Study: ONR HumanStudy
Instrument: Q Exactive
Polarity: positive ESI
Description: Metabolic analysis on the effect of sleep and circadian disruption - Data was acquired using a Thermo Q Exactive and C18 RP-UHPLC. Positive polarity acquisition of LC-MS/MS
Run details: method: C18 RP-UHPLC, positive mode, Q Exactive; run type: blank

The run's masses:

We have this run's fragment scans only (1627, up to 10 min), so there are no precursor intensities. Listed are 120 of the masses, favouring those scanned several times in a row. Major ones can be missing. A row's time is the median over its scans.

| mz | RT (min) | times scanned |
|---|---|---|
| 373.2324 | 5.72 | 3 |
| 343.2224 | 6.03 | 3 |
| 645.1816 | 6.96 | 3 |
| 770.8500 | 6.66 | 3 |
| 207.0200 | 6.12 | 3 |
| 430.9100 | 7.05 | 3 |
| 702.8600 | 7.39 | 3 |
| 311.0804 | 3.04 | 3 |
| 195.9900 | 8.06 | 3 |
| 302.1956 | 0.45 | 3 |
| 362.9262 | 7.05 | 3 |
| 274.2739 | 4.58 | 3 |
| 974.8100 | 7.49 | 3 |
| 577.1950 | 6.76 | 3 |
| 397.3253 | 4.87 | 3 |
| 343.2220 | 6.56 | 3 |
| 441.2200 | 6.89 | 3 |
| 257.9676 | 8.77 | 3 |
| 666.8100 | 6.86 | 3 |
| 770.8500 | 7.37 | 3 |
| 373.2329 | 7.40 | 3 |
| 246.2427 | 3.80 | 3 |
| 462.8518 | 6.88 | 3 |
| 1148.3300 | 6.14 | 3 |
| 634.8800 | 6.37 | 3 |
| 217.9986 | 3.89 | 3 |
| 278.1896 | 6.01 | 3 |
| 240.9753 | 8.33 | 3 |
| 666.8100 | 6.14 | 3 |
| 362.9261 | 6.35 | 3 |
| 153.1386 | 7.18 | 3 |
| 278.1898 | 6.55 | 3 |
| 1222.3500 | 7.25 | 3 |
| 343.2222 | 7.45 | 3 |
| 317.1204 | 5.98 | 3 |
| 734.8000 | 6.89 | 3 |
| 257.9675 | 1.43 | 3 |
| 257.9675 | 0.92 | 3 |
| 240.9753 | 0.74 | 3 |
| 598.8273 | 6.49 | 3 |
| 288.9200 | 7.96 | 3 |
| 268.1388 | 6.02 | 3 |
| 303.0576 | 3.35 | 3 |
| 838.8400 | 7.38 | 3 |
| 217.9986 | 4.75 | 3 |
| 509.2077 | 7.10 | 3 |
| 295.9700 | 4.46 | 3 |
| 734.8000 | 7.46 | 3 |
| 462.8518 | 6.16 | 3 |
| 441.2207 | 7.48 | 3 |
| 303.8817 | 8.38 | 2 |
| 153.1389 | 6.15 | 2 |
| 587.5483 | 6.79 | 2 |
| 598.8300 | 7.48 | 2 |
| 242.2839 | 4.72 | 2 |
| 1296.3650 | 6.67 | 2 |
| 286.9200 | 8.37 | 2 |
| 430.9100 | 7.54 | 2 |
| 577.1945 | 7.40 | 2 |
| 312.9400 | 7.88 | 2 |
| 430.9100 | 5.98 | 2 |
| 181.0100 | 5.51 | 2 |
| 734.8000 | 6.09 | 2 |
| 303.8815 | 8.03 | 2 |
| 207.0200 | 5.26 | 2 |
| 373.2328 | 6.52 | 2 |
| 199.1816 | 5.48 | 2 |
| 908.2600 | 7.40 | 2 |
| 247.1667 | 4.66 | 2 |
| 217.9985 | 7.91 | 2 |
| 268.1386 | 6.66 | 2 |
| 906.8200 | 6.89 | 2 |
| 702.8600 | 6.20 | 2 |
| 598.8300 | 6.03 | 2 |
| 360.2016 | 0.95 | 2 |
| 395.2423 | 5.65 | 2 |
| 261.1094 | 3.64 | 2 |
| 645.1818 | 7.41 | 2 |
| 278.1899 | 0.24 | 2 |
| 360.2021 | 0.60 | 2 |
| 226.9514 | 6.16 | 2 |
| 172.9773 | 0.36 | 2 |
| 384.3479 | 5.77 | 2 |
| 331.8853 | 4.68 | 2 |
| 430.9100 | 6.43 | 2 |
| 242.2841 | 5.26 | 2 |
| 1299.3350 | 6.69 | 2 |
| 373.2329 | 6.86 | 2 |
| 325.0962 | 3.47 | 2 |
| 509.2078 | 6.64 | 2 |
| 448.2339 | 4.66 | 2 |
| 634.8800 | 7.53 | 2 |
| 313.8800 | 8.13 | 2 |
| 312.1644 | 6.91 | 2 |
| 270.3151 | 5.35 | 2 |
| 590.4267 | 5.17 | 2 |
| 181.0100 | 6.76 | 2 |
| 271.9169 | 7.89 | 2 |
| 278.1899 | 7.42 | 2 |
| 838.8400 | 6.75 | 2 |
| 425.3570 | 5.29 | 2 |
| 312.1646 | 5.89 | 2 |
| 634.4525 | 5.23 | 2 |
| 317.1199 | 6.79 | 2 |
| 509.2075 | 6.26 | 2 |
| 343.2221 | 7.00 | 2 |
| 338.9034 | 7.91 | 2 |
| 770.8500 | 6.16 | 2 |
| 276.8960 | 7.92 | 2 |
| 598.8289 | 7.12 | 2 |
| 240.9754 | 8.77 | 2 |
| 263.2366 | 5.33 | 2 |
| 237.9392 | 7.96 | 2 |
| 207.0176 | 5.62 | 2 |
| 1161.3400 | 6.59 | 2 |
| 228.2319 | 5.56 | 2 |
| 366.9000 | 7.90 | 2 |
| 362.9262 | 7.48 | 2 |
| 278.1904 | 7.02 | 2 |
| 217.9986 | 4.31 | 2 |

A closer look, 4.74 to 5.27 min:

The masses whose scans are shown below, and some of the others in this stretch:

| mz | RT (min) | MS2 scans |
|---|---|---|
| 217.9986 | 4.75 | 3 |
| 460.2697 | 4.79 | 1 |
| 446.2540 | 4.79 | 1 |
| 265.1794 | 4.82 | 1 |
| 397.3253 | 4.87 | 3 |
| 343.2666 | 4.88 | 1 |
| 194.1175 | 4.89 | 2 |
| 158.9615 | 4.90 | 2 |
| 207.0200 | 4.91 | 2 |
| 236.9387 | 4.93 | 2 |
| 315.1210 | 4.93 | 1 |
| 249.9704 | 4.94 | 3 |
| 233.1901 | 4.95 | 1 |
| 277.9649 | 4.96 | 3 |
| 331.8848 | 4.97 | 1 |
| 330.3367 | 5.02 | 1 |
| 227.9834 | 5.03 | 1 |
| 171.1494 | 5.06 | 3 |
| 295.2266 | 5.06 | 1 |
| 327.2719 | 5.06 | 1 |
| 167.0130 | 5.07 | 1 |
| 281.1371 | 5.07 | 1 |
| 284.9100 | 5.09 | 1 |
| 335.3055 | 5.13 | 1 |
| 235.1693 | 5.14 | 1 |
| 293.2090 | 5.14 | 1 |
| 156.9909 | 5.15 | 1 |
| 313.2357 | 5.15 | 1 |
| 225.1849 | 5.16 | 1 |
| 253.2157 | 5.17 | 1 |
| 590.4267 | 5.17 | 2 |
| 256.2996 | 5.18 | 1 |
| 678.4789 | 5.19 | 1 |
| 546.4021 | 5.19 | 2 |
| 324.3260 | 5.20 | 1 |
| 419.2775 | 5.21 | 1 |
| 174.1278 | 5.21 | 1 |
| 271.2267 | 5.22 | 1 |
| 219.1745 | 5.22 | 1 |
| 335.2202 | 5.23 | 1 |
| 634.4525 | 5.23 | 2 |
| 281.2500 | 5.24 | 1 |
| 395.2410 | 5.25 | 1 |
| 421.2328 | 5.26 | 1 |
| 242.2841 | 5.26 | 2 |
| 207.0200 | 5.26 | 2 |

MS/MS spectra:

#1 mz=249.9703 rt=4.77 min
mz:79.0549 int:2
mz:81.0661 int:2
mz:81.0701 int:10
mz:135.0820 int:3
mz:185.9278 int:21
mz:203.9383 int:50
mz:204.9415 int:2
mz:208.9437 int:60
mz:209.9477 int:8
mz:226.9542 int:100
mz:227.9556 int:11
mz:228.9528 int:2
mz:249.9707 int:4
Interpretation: Reads as inorganic or metal-containing ion. Confidence 0.80.

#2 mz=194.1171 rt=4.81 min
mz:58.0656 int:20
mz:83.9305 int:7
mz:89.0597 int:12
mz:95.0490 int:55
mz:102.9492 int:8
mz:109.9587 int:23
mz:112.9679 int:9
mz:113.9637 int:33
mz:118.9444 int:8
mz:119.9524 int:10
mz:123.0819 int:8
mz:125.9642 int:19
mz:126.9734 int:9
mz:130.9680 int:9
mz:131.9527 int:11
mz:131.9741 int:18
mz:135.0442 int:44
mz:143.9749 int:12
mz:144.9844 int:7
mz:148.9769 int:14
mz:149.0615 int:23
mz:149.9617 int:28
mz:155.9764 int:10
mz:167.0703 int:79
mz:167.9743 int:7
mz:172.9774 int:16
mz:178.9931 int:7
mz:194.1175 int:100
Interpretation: Composition C11H16NO2+; not identified further. A better scan would help confirm this. Much of the strong signal is not assigned to this ion.

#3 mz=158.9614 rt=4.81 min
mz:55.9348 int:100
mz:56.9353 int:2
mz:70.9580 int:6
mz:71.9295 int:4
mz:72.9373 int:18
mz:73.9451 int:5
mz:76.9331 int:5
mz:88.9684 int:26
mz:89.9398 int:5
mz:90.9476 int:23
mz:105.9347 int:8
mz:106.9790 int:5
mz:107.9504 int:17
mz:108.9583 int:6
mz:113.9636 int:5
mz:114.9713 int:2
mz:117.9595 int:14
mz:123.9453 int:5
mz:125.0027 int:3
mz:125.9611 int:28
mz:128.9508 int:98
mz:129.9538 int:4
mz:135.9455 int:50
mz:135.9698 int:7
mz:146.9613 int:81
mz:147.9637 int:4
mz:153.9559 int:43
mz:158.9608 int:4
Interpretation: Reads as salt cluster ion. Confidence 0.80.

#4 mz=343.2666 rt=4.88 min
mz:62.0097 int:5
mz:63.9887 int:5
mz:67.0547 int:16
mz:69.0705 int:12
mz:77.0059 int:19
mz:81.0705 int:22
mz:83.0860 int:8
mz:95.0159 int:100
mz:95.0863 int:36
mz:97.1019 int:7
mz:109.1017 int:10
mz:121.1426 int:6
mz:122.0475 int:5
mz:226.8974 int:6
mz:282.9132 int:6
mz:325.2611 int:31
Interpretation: Ion formula probably C20H39O2S+. Confidence 0.62.
Possible structures for C20H38O2S [M+H]+ (probability): CCCCCC=CCC=CCCCCCCCCS(=O)CCO (in silico) (16%) | none of these (84%)
Assigned peaks: m/z 109.1017 C8H13+ | m/z 97.1019 C7H13+ | m/z 95.0863 C7H11+ | m/z 95.0159 C2H7O2S+ | m/z 83.0860 C6H11+ | m/z 81.0705 C6H9+ | m/z 77.0059 C2H5OS+ | m/z 69.0705 C5H9+ | m/z 67.0547 C5H7+

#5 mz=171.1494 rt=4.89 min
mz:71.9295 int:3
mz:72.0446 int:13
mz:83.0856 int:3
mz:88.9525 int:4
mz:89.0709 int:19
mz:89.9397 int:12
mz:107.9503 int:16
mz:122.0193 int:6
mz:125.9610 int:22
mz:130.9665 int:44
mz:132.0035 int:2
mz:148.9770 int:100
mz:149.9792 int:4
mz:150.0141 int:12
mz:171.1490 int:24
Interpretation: Ion formula probably C9H19N2O+. Much of the strong signal is not assigned to this ion.

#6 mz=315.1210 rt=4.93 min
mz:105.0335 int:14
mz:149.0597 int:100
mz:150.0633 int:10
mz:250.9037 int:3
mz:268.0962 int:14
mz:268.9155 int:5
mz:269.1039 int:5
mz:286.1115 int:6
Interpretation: Tentatively Diethylene glycol dibenzoate, O=C(OCCOCCOC(=O)c1ccccc1)c1ccccc1 (C18H18O5, [M+H]+). A better scan would help confirm this. Confidence 0.60.
Possible structures for C18H18O5 [M+H]+ (probability): Diethylene glycol dibenzoate, O=C(OCCOCCOC(=O)c1ccccc1)c1ccccc1 (60%) | none of these (40%)
Assigned peaks: m/z 149.0597 C9H9O2+ | m/z 105.0335 C7H5O+

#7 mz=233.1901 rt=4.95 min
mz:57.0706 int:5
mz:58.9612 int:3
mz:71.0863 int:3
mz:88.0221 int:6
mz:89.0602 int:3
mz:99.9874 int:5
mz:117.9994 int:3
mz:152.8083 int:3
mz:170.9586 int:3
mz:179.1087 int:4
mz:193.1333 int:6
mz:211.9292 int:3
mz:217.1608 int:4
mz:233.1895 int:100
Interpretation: Ion formula probably C16H25O+. The call may need more than this one scan.

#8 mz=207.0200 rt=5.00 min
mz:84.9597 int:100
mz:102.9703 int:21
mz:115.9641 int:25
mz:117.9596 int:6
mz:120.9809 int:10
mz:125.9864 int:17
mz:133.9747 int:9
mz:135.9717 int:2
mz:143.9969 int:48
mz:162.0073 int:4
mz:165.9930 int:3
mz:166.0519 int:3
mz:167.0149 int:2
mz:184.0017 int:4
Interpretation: Reads as inorganic or metal-containing ion. Confidence 0.80.

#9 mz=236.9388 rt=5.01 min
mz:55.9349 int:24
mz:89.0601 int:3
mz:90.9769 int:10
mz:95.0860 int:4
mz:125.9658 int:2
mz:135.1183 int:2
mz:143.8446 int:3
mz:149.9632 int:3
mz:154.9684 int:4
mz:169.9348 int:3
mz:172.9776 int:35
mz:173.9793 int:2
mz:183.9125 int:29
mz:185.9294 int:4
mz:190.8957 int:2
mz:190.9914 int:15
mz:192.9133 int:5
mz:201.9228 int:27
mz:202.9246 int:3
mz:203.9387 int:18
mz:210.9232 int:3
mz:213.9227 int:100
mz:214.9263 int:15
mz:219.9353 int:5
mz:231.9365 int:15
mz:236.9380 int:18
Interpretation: Reads as inorganic or metal-containing ion. Confidence 0.80.

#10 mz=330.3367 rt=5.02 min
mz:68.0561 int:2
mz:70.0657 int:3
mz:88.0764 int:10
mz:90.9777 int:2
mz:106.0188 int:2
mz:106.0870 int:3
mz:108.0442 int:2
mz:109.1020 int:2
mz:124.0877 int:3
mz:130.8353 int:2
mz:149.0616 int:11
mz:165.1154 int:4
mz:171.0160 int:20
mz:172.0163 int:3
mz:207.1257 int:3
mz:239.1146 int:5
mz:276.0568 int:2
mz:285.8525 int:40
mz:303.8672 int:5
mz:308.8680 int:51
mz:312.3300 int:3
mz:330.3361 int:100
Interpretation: Composition C20H44NO2+; not identified further. Much of the strong signal is not assigned to this ion.

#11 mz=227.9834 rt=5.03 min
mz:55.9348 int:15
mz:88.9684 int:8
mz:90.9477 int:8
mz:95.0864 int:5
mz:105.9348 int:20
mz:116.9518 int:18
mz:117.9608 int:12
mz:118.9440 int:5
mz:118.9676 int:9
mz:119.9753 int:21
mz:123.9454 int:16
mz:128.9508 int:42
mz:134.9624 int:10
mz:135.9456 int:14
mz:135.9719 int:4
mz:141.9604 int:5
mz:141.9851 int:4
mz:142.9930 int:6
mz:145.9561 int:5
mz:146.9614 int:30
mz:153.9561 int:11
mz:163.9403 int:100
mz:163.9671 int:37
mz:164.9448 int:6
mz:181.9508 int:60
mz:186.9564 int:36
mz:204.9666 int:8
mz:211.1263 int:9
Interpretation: Reads as inorganic or metal-containing ion. Confidence 0.80.

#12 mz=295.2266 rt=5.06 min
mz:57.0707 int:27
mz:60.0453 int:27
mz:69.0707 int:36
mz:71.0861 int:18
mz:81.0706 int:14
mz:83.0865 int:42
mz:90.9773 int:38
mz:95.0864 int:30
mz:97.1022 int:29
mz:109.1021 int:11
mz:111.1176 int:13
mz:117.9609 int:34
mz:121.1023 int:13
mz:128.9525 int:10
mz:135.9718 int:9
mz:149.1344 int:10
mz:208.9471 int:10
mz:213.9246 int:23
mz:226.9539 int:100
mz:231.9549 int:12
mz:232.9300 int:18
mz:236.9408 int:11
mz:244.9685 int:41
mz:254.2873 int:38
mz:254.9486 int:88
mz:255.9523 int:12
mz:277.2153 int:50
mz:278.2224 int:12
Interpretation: Ion formula probably C18H31O3+. Much of the strong signal is not assigned to this ion.

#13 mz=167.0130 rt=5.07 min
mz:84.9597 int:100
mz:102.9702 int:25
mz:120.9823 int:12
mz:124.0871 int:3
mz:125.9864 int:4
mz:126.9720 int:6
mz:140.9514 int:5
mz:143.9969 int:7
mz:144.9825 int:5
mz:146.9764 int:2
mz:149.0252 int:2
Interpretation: Reads as inorganic or metal-containing ion. Confidence 0.80.

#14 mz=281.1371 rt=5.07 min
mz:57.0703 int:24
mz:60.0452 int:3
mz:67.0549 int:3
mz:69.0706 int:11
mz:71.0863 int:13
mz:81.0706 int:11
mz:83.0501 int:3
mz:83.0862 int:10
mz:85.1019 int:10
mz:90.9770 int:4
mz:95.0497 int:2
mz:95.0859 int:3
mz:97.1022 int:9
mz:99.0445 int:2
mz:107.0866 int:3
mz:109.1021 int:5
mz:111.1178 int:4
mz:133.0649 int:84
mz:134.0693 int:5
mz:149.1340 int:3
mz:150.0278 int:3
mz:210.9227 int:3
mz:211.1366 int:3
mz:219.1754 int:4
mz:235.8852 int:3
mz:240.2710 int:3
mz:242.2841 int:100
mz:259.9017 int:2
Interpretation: Ion formula probably C15H21O5+. A better scan would help confirm this. Confidence 0.78.
Assigned peaks: m/z 133.0649 C9H9O+ | m/z 109.1021 C8H13+ | m/z 97.1022 C7H13+ | m/z 85.1019 C6H13+ | m/z 83.0862 C6H11+ | m/z 81.0706 C6H9+ | m/z 71.0863 C5H11+ | m/z 69.0706 C5H9+ | m/z 57.0703 C4H9+

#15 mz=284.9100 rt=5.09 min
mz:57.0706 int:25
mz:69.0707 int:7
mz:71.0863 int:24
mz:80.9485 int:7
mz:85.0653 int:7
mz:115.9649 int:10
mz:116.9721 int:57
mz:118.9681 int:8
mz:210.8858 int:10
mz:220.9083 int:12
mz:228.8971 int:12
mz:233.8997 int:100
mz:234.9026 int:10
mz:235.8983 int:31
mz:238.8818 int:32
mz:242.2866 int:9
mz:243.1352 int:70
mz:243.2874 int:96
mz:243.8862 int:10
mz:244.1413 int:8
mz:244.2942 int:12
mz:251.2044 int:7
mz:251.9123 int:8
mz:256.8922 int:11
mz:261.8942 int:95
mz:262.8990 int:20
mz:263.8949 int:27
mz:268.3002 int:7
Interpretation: Reads as inorganic or metal-containing ion. Confidence 0.80.

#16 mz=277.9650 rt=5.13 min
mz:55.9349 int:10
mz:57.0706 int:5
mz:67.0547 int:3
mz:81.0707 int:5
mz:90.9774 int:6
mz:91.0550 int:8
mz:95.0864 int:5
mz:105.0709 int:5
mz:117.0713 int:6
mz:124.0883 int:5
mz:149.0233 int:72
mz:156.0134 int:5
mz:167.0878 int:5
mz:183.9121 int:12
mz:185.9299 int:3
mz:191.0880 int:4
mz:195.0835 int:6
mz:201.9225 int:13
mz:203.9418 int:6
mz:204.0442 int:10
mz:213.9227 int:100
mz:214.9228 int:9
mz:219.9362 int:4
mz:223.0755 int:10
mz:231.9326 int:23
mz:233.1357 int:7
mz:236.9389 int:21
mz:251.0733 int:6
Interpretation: Reads as inorganic or metal-containing ion. Confidence 0.80.

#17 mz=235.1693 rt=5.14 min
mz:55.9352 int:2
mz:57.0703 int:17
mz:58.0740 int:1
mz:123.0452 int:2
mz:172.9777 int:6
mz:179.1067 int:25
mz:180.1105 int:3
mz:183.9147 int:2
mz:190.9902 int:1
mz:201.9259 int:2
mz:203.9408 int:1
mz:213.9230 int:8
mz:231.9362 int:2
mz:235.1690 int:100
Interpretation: Ion C15H23O2+, likely [M+H]+ of C15H22O2; structure open. A better scan would help confirm this. Confidence 0.80.
Possible structures for C15H22O2 [M+H]+ (probability): 3,5-Ditert-butyl-4-hydroxybenzaldehyde, CC(C)(C)c1cc(C=O)cc(C(C)(C)C)c1O (20%) | Petasol, C=C(C)C1CC2(C)C(=CC1=O)CCC(O)C2C (15%) | 3,5-Di-tert-butylsalicylaldehyde, CC(C)(C)c1cc(C=O)c(O)c(C(C)(C)C)c1 (6%) | none of these (59%)
Assigned peaks: m/z 235.1690 C15H23O2+ precursor | m/z 179.1067 C11H15O2+ loss of C4H8 | m/z 123.0452 C7H7O2+ | m/z 57.0703 C4H9+

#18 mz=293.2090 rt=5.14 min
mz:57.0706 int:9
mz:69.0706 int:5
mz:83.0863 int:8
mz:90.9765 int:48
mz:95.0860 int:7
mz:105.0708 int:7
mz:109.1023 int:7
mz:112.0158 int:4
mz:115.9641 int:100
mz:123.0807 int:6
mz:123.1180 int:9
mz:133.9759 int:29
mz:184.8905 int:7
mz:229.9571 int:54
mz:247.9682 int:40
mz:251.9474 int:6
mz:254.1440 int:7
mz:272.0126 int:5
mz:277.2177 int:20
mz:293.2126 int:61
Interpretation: Composition C18H29O3+; not identified further. A better scan would help confirm this. Much of the strong signal is not assigned to this ion.

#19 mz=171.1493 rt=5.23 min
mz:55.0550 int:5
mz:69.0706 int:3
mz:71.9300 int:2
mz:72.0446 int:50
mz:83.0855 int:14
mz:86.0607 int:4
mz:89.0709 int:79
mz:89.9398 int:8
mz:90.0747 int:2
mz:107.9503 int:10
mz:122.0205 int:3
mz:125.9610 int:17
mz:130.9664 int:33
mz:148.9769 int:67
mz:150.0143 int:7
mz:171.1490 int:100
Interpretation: Tentatively 3-Cyclohexyl-1,1-dimethylurea, CN(C)C(=O)NC1CCCCC1 (C9H18N2O, [M+H]+). Confidence 0.59.
Possible structures for C9H18N2O [M+H]+ (probability): 3-Cyclohexyl-1,1-dimethylurea, CN(C)C(=O)NC1CCCCC1 (59%) | none of these (41%)
Assigned peaks: m/z 171.1490 C9H19N2O+ precursor | m/z 89.0709 C3H9N2O+ loss of C6H10 | m/z 86.0607 C4H8NO+ loss of C5H11N | m/z 83.0855 C6H11+ loss of C3H8N2O | m/z 72.0446 C3H6NO+ loss of C6H13N | m/z 69.0706 C5H9+ | m/z 55.0550 C4H7+

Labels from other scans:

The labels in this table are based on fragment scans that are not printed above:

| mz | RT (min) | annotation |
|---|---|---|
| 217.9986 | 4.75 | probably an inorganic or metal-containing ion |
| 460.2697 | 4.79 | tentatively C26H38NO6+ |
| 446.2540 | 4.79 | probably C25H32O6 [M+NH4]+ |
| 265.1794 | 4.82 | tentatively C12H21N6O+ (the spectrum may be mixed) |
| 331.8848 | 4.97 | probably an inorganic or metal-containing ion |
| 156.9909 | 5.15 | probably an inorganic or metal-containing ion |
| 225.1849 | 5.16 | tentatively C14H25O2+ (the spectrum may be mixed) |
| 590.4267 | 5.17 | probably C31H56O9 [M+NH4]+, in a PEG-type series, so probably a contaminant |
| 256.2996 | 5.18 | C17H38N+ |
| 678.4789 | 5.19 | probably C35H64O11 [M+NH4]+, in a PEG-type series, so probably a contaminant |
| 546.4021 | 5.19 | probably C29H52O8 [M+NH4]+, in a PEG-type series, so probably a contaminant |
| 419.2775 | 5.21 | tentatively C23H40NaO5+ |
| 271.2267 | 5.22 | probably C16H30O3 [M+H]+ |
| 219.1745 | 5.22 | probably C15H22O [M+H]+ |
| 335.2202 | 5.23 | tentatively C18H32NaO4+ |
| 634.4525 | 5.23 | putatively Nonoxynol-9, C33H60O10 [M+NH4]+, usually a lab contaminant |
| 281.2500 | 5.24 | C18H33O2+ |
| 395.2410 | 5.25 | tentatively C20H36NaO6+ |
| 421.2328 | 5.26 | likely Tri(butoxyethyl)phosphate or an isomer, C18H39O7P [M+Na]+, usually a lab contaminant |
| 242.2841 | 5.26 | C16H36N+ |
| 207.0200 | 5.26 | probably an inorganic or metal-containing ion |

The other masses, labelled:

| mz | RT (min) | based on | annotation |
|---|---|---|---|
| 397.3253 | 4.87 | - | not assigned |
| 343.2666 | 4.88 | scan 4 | tentatively C20H39O2S+ |
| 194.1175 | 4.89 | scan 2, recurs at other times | probably C11H16NO2+ (the spectrum may be mixed) (perhaps background, or a peak's tail) |
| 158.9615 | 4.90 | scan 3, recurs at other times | probably a salt cluster ion (perhaps background, or a peak's tail) |
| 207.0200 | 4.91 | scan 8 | probably an inorganic or metal-containing ion |
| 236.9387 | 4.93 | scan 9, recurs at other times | probably an inorganic or metal-containing ion (perhaps background, or a peak's tail) |
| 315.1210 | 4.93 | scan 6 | tentatively Diethylene glycol dibenzoate, C18H18O5 [M+H]+, usually a lab contaminant |
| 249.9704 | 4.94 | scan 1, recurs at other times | probably an inorganic or metal-containing ion (perhaps background, or a peak's tail) |
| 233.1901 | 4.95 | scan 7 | tentatively C16H25O+ |
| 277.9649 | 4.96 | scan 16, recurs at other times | probably an inorganic or metal-containing ion (perhaps background, or a peak's tail) |
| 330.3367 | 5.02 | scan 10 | probably C20H44NO2+ (the spectrum may be mixed) |
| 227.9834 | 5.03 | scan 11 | probably an inorganic or metal-containing ion |
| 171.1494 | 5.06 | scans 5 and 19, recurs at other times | tentatively 3-Cyclohexyl-1,1-dimethylurea, C9H18N2O [M+H]+ (perhaps background, or a peak's tail) |
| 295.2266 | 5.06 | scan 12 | tentatively C18H31O3+ (the spectrum may be mixed) |
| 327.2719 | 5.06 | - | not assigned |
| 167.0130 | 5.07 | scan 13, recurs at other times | probably an inorganic or metal-containing ion (perhaps background, or a peak's tail) |
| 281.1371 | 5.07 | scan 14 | tentatively C15H21O5+ |
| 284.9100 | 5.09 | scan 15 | probably an inorganic or metal-containing ion |
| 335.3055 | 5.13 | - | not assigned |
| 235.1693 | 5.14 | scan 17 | probably C15H22O2 [M+H]+ |
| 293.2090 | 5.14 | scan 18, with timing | probably C18H29O3+ (the spectrum may be mixed), though it may just be [M+Na]+ of the molecule that gives 271.2267 (C16H30O3) |
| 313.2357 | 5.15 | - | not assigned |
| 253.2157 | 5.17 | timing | probably [M+H-H2O]+ of the molecule that gives 271.2267 (C16H30O3) |
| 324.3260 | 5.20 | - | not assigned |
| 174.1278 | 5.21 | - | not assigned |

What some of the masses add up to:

- At 5.22 min, 2 masses probably come from one molecule, C16H30O3: 271.2267 [M+H]+ and 253.2157 [M+H-H2O]+.